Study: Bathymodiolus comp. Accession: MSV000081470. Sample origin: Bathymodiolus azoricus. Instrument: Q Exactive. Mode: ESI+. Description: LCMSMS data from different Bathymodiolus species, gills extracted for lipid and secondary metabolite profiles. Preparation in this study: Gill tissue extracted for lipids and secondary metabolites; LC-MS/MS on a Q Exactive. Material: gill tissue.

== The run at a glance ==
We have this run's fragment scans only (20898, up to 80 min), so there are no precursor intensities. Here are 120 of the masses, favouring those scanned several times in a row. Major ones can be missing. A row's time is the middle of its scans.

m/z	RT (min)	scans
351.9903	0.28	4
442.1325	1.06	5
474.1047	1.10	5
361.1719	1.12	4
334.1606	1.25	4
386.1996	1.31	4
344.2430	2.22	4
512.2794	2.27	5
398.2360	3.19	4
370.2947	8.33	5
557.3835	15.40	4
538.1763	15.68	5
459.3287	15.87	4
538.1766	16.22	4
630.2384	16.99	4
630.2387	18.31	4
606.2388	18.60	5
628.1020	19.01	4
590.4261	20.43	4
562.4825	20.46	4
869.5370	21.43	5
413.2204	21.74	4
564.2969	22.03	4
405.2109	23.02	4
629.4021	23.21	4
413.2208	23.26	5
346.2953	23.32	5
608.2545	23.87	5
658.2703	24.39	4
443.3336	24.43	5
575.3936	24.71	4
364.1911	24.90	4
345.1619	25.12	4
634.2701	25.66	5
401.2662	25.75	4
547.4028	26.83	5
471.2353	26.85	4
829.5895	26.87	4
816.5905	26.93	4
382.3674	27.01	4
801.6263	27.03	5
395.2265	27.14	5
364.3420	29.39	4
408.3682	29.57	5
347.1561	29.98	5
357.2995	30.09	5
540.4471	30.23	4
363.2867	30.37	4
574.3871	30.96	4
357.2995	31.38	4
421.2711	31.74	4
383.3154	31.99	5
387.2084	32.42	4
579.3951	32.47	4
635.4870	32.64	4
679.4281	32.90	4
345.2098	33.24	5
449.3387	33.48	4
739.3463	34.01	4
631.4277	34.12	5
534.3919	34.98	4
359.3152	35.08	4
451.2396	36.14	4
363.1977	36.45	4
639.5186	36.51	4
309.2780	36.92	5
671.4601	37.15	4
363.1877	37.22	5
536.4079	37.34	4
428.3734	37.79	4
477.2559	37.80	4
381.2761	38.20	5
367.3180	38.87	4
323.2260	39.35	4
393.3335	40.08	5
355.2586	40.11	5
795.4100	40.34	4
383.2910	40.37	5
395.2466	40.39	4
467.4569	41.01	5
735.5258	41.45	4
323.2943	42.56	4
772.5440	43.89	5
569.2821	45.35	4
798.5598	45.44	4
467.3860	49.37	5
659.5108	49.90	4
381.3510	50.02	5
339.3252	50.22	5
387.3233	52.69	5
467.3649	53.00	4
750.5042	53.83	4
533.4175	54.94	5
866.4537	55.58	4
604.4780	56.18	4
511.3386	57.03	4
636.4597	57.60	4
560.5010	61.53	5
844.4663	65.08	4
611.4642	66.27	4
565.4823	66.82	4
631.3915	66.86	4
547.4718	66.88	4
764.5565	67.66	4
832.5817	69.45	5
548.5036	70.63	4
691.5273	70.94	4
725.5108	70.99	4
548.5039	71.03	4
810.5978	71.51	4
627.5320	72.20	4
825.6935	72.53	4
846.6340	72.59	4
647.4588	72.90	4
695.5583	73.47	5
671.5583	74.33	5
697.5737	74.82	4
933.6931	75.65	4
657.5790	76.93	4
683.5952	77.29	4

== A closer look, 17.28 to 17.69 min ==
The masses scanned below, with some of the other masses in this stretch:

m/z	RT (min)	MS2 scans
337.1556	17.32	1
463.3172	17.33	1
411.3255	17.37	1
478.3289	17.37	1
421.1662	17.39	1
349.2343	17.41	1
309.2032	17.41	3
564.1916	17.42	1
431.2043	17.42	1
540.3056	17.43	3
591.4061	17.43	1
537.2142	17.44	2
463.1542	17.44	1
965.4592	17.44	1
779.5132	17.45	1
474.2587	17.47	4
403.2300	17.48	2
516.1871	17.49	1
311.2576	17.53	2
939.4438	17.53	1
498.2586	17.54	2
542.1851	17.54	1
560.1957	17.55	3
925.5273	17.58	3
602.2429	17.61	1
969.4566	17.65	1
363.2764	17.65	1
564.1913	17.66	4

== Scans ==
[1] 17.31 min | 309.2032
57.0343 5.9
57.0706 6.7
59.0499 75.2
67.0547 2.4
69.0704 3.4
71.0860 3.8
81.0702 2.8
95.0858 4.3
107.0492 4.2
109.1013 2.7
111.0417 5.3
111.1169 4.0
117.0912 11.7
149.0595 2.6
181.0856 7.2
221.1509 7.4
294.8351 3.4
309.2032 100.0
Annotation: [M+Na]+ of C16H30O4; best candidate, uncertain: 2,2,4-Trimethyl-1,3-pentadienol diisobutyrate, CC(C)C(=O)OCC(C)(C)C(OC(=O)C(C)C)C(C)C. Estimated probability 0.51.
Assigned peaks:
  m/z 57.0343 C3H5O+
  m/z 57.0706 C4H9+
  m/z 59.0499 C3H7O+
  m/z 69.0704 C5H9+
  m/z 71.0860 C5H11+
  m/z 95.0858 C7H11+
  m/z 107.0492 C7H7O+
  m/z 111.0417 C4H8NaO2+
  m/z 111.1169 C8H15+
  m/z 117.0912 C6H13O2+
  m/z 221.1509 C12H22NaO2+ loss of C4H8O2
  m/z 309.2032 C16H30NaO4+ (precursor)
Candidates for C16H30O4 [M+Na]+, with the chance of each:
  2,2,4-Trimethyl-1,3-pentadienol diisobutyrate, CC(C)C(=O)OCC(C)(C)C(OC(=O)C(C)C)C(C)C 0.51
  other 0.49

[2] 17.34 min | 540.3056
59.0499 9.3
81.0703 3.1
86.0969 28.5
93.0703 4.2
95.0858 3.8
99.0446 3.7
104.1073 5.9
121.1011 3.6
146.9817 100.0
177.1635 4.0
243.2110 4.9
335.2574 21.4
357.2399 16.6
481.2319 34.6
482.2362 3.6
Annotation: A weak lead: LPC 18:3, C26H48NO7P, [M+Na]+. Estimated probability 0.68.
Assigned peaks:
  m/z 59.0499 C3H7O+
  m/z 86.0969 C5H12N+
  m/z 93.0703 C7H9+
  m/z 104.1073 C5H14NO+
  m/z 146.9817 C2H5NaO4P+
  m/z 243.2110 C18H27+
  m/z 335.2574 C19H36NaO3+
  m/z 481.2319 C23H39NaO7P+ loss of C3H9N

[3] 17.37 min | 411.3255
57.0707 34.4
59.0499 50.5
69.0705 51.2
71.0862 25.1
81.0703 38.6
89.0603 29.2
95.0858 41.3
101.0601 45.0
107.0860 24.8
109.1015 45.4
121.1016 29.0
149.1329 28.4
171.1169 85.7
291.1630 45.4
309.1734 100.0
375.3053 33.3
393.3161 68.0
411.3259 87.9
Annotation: Tentative composition C28H43O2+. Estimated probability 0.84.
Assigned peaks:
  m/z 57.0707 C4H9+
  m/z 59.0499 C3H7O+
  m/z 69.0705 C5H9+
  m/z 71.0862 C5H11+
  m/z 81.0703 C6H9+
  m/z 95.0858 C7H11+
  m/z 101.0601 C5H9O2+
  m/z 107.0860 C8H11+
  m/z 109.1015 C8H13+
  m/z 121.1016 C9H13+
  m/z 149.1329 C11H17+
  m/z 171.1169 C13H15+
  m/z 375.3053 C28H39+ loss of 2 H2O
  m/z 393.3161 C28H41O+ loss of H2O
  m/z 411.3259 C28H43O2+ (precursor)

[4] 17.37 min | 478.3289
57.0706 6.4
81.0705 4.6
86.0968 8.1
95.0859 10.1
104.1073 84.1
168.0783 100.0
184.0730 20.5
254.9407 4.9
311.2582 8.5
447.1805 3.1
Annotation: Tentative composition C24H49NO6P+. A better scan would help confirm this. Estimated probability 0.74.
Assigned peaks:
  m/z 57.0706 C4H9+
  m/z 81.0705 C6H9+
  m/z 86.0968 C5H12N+
  m/z 95.0859 C7H11+
  m/z 104.1073 C5H14NO+
  m/z 168.0783 C5H15NO3P+
  m/z 184.0730 C5H15NO4P+
  m/z 311.2582 C19H35O3+

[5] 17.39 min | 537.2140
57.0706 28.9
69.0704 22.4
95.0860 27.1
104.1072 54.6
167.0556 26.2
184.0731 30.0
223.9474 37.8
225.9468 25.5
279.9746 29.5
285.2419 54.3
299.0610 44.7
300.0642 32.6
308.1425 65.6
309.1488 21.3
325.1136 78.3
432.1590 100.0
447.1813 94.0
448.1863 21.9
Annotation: Small ions: 104.1072 C5H14NO+, 95.0860 C7H11+, 69.0704 C5H9+, 57.0706 C4H9+. Often a marker: 104.1072 (choline); isomers are possible. Formula: undetermined. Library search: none.

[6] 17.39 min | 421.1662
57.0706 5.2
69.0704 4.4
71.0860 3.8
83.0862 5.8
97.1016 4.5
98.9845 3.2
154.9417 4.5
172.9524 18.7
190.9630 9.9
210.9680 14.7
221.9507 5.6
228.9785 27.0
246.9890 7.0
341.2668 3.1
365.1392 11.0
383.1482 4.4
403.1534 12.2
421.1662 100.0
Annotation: Small ions: 97.1016 C7H13+, 83.0862 C6H11+, 71.0860 C5H11+, 69.0704 C5H9+, 57.0706 C4H9+. Formula: undetermined. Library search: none.

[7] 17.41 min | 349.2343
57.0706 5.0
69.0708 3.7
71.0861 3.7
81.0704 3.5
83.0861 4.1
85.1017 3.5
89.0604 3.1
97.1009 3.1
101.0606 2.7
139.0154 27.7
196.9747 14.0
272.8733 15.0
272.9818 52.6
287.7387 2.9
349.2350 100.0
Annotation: Small ions: 101.0606 C5H9O2+, 97.1009 C7H13+, 89.0604 C4H9O2+, 85.1017 C6H13+, 83.0861 C6H11+, 81.0704 C6H9+, 71.0861 C5H11+, 57.0706 C4H9+. Formula: undetermined. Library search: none.

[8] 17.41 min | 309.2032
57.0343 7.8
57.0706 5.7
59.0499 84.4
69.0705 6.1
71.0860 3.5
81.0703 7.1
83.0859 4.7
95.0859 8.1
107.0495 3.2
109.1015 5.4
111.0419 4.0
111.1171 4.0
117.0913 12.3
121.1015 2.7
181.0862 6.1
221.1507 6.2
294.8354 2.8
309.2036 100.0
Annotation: Ion C16H30NaO4+, likely [M+Na]+ of C16H30O4; structure open. Estimated probability 0.81.
Assigned peaks:
  m/z 57.0343 C3H5O+
  m/z 57.0706 C4H9+
  m/z 59.0499 C3H7O+
  m/z 69.0705 C5H9+
  m/z 71.0860 C5H11+
  m/z 81.0703 C6H9+
  m/z 83.0859 C6H11+
  m/z 95.0859 C7H11+
  m/z 109.1015 C8H13+
  m/z 111.0419 C4H8NaO2+
  m/z 111.1171 C8H15+
  m/z 117.0913 C6H13O2+
  m/z 309.2036 C16H30NaO4+ (precursor)
Candidates for C16H30O4 [M+Na]+, with the chance of each:
  3-butanoyloxydodecanoic acid, CCCCCCCCCC(CC(=O)O)OC(=O)CCC 0.15
  CCCCCCCCCCC(OC(=O)CCC)C(=O)O (in silico) 0.03
  other 0.82

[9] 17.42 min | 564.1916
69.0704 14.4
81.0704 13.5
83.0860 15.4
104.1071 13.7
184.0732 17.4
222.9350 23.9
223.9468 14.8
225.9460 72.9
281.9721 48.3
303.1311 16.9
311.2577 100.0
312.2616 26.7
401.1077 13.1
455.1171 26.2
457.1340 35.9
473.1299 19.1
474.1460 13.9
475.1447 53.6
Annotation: Precursor loses C3H9NO2 to 473.1299. Small ions: 104.1071 C5H14NO+, 83.0860 C6H11+, 81.0704 C6H9+, 69.0704 C5H9+. Formula: undetermined. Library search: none.

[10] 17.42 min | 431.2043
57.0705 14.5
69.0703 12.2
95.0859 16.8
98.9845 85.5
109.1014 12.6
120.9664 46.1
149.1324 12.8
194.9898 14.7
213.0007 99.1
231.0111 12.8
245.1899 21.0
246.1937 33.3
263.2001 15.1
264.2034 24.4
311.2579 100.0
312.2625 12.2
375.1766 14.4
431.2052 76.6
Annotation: Small ions: 149.1324 C11H17+, 109.1014 C8H13+, 95.0859 C7H11+, 69.0703 C5H9+, 57.0705 C4H9+. Formula: undetermined. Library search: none.

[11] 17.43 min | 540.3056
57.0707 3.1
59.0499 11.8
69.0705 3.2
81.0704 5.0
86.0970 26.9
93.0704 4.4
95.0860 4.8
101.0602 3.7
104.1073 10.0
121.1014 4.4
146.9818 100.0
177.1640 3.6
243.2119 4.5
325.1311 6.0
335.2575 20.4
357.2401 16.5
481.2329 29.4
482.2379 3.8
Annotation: A weak lead: LPC 18:3, C26H48NO7P, [M+Na]+. Estimated probability 0.68.
Assigned peaks:
  m/z 59.0499 C3H7O+
  m/z 81.0704 C6H9+
  m/z 86.0970 C5H12N+
  m/z 93.0704 C7H9+
  m/z 95.0860 C7H11+
  m/z 104.1073 C5H14NO+
  m/z 121.1014 C9H13+
  m/z 146.9818 C2H5NaO4P+
  m/z 243.2119 C18H27+
  m/z 335.2575 C19H36NaO3+
  m/z 481.2329 C23H39NaO7P+ loss of C3H9N

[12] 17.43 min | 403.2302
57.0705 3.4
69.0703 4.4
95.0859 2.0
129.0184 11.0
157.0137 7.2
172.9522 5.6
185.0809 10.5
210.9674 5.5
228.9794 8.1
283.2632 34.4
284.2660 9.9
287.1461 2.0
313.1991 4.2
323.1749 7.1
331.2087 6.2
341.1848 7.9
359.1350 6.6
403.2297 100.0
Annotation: Small ions: 157.0137 C6H5O5+, 95.0859 C7H11+, 69.0703 C5H9+, 57.0705 C4H9+. Formula: undetermined. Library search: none.

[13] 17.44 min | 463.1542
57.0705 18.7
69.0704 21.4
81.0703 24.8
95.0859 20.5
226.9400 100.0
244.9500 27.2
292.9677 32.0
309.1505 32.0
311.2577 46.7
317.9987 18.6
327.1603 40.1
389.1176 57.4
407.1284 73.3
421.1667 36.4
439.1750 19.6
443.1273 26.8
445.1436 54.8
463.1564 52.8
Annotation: Small ions: 95.0859 C7H11+, 81.0703 C6H9+, 69.0704 C5H9+, 57.0705 C4H9+. Formula: undetermined. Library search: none.

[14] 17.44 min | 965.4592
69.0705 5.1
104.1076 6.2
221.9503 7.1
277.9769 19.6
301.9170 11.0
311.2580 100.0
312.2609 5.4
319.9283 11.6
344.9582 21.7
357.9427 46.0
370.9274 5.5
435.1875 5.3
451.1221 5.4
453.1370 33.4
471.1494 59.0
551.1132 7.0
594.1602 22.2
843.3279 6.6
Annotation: Small ions: 104.1076 C5H14NO+, 69.0705 C5H9+. Formula: undetermined. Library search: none.

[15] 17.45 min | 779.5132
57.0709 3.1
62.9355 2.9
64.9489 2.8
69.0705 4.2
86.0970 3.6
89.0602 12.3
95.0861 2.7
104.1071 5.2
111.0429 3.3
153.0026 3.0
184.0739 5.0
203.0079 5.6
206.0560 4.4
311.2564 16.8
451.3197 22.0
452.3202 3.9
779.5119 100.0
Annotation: Small ions: 104.1071 C5H14NO+, 95.0861 C7H11+, 89.0602 C4H9O2+, 86.0970 C5H12N+, 69.0705 C5H9+. Often a marker: 104.1071 (choline), 89.0602 (polyethylene glycol unit); isomers are possible. Formula: undetermined. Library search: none.

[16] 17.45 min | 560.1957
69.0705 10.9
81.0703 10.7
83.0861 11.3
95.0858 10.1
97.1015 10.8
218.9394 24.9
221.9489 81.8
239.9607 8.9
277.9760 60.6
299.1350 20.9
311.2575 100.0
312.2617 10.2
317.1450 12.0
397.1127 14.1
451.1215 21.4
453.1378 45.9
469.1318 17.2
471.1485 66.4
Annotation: Small ions: 97.1015 C7H13+, 95.0858 C7H11+, 83.0861 C6H11+, 81.0703 C6H9+, 69.0705 C5H9+. Formula: undetermined. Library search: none.

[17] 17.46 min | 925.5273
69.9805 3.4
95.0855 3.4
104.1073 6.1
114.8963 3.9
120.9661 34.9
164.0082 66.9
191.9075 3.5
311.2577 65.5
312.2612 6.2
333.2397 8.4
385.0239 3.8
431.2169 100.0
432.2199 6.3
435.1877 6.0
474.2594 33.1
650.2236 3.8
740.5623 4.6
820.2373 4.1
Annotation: A weak lead: LPE 16:1, C21H42NO7P, [2M+Na]+. This ion alone may not settle the call. Estimated probability 0.61.
Assigned peaks:
  m/z 104.1073 C5H14NO+
  m/z 164.0082 C2H8NNaO4P+
  m/z 474.2594 C21H42NNaO7P+

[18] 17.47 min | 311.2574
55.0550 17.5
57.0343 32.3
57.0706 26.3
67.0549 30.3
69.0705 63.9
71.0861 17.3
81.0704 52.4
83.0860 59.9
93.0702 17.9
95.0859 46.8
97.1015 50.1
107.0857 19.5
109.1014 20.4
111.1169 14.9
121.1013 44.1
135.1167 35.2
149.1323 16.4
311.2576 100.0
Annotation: The ion is C19H35O3+. Estimated probability 1.00.
Assigned peaks:
  m/z 55.0550 C4H7+
  m/z 57.0343 C3H5O+
  m/z 57.0706 C4H9+
  m/z 67.0549 C5H7+
  m/z 69.0705 C5H9+
  m/z 71.0861 C5H11+
  m/z 81.0704 C6H9+
  m/z 83.0860 C6H11+
  m/z 93.0702 C7H9+
  m/z 95.0859 C7H11+
  m/z 97.1015 C7H13+
  m/z 107.0857 C8H11+
  m/z 109.1014 C8H13+
  m/z 111.1169 C8H15+
  m/z 121.1013 C9H13+
  m/z 135.1167 C10H15+
  m/z 149.1323 C11H17+
  m/z 311.2576 C19H35O3+ (precursor)

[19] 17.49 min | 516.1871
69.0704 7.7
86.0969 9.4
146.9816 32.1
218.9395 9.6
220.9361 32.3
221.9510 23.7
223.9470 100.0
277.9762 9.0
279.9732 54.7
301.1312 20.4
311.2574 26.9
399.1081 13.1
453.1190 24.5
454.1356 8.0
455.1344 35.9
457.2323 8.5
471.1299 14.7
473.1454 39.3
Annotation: Probably not a sample metabolite as such: calcium adduct ion, CaC17H37N4O9Cl+. Estimated probability 0.52.

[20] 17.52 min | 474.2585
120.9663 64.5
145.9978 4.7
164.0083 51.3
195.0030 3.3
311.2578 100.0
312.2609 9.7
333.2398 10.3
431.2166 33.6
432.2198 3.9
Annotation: The ion is C21H42NNaO7P+. Estimated probability 1.00. Likely class: Glycerophospholipids.
Assigned peaks:
  m/z 145.9978 C2H6NNaO3P+
  m/z 164.0083 C2H8NNaO4P+
  m/z 333.2398 C19H34NaO3+
  m/z 431.2166 C19H37NaO7P+ loss of C2H5N

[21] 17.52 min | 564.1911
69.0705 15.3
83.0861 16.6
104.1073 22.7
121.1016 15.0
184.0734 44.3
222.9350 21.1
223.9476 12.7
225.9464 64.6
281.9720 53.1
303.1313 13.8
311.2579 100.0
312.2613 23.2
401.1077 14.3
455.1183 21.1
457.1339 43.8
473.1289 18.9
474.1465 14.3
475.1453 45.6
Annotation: Precursor loses C3H9NO2 to 473.1289. Small ions: 121.1016 C9H13+, 104.1073 C5H14NO+, 83.0861 C6H11+, 69.0705 C5H9+. Often a marker: 104.1073 (choline); isomers are possible. Formula: undetermined. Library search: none.

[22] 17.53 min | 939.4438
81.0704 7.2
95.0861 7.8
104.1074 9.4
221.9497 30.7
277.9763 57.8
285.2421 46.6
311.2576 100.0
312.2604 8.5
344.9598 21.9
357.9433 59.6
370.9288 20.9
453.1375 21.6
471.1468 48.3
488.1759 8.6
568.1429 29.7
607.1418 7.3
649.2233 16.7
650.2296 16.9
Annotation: Small ions: 104.1074 C5H14NO+, 95.0861 C7H11+, 81.0704 C6H9+. Formula: undetermined. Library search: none.

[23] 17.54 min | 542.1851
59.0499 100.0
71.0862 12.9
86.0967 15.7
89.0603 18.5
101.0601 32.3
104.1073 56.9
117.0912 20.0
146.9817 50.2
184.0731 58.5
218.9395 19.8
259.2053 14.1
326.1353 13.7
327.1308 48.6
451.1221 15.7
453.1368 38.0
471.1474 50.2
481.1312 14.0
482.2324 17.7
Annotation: Precursor loses C3H9NO2 to 451.1221. Small ions: 117.0912 C6H13O2+, 104.1073 C5H14NO+, 101.0601 C5H9O2+, 89.0603 C4H9O2+, 86.0967 C5H12N+, 71.0862 C5H11+, 59.0499 C3H7O+. Often a marker: 104.1073 (choline), 89.0603 (polyethylene glycol unit); isomers are possible. Tentative formulas, best first: C23H37NNaO8S2+ 0.14. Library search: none.

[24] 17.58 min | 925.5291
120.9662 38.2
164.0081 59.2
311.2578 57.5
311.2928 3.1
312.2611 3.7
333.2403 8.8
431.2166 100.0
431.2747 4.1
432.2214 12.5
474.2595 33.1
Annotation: A weak lead: LPE 16:1, C21H42NO7P, [2M+Na]+. This ion alone may not settle the call. Estimated probability 0.62.
Assigned peaks:
  m/z 164.0081 C2H8NNaO4P+
  m/z 311.2578 C19H35O3+
  m/z 474.2595 C21H42NNaO7P+

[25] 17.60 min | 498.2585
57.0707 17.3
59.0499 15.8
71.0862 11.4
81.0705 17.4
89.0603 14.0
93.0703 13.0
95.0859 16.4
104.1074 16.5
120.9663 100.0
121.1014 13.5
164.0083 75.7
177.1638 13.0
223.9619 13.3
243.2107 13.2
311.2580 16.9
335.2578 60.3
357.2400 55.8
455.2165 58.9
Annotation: The ion is C23H42NNaO7P+. Estimated probability 0.97. Likely class: Glycerophospholipids.
Assigned peaks:
  m/z 57.0707 C4H9+
  m/z 59.0499 C3H7O+
  m/z 71.0862 C5H11+
  m/z 81.0705 C6H9+
  m/z 89.0603 C4H9O2+
  m/z 93.0703 C7H9+
  m/z 95.0859 C7H11+
  m/z 104.1074 C5H14NO+
  m/z 121.1014 C9H13+
  m/z 164.0083 C2H8NNaO4P+
  m/z 177.1638 C13H21+
  m/z 243.2107 C18H27+
  m/z 311.2580 C19H35O3+
  m/z 357.2400 C21H34NaO3+
  m/z 455.2165 C21H37NaO7P+ loss of C2H5N

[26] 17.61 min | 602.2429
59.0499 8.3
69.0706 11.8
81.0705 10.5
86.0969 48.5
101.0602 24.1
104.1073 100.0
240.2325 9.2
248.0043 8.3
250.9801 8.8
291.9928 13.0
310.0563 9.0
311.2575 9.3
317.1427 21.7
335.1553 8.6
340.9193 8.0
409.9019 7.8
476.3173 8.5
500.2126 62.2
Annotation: Small ions: 104.1073 C5H14NO+, 101.0602 C5H9O2+, 86.0969 C5H12N+, 81.0705 C6H9+, 69.0706 C5H9+, 59.0499 C3H7O+. Often a marker: 104.1073 (choline), 86.0969 (leucine or isoleucine immonium); isomers are possible. Tentative formulas, best first: C26H45NNaO9S2+ 0.47. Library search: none.

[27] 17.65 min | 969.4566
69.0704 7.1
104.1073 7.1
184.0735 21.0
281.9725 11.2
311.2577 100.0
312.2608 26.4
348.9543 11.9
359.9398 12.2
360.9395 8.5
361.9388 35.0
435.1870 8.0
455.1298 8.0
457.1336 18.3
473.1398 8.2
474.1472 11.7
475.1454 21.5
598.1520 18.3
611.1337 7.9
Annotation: Small ions: 104.1073 C5H14NO+, 69.0704 C5H9+. Formula: undetermined. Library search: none.

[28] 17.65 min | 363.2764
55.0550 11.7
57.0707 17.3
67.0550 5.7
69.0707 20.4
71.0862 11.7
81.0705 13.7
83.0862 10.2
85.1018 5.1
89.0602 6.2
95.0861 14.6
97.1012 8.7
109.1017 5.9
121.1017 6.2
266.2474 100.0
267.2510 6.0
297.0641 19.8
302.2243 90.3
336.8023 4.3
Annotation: Small ions: 121.1017 C9H13+, 109.1017 C8H13+, 97.1012 C7H13+, 95.0861 C7H11+, 89.0602 C4H9O2+, 85.1018 C6H13+, 83.0862 C6H11+, 81.0705 C6H9+, 71.0862 C5H11+, 69.0707 C5H9+, 67.0550 C5H7+, 57.0707 C4H9+, 55.0550 C4H7+. Formula: undetermined. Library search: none.

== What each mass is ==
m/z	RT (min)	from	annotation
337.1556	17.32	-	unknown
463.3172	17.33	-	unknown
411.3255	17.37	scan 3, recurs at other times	tentatively C28H43O2+ (perhaps background, or a peak's tail)
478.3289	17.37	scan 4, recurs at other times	tentatively C24H49NO6P+ (perhaps background, or a peak's tail)
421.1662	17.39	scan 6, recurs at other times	unknown (perhaps background, or a peak's tail)
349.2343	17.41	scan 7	unknown
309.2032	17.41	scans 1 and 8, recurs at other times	tentatively 2,2,4-Trimethyl-1,3-pentadienol diisobutyrate, C16H30O4 [M+Na]+, usually a lab contaminant (perhaps background, or a peak's tail)
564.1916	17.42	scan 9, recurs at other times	unknown (perhaps background, or a peak's tail)
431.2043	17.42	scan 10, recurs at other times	unknown (perhaps background, or a peak's tail)
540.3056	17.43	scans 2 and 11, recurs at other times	tentatively LPC 18:3, C26H48NO7P [M+Na]+ (perhaps background, or a peak's tail)
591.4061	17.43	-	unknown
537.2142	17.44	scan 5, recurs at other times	unknown (perhaps background, or a peak's tail)
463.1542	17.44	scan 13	unknown
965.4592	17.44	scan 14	unknown
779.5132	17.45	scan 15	unknown
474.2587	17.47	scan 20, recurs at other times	C21H42NNaO7P+ (perhaps background, or a peak's tail)
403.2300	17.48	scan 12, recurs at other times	unknown (perhaps background, or a peak's tail)
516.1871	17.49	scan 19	probably a calcium adduct ion
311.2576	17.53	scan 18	C19H35O3+
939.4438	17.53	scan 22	unknown
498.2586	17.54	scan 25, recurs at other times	C23H42NNaO7P+ (perhaps background, or a peak's tail)
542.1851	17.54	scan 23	unknown
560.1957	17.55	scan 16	unknown
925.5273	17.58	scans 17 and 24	tentatively LPE 16:1, C21H42NO7P [2M+Na]+
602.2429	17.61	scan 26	unknown
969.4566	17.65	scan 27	unknown
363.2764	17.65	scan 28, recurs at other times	unknown (perhaps background, or a peak's tail)
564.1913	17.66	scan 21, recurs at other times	unknown (perhaps background, or a peak's tail)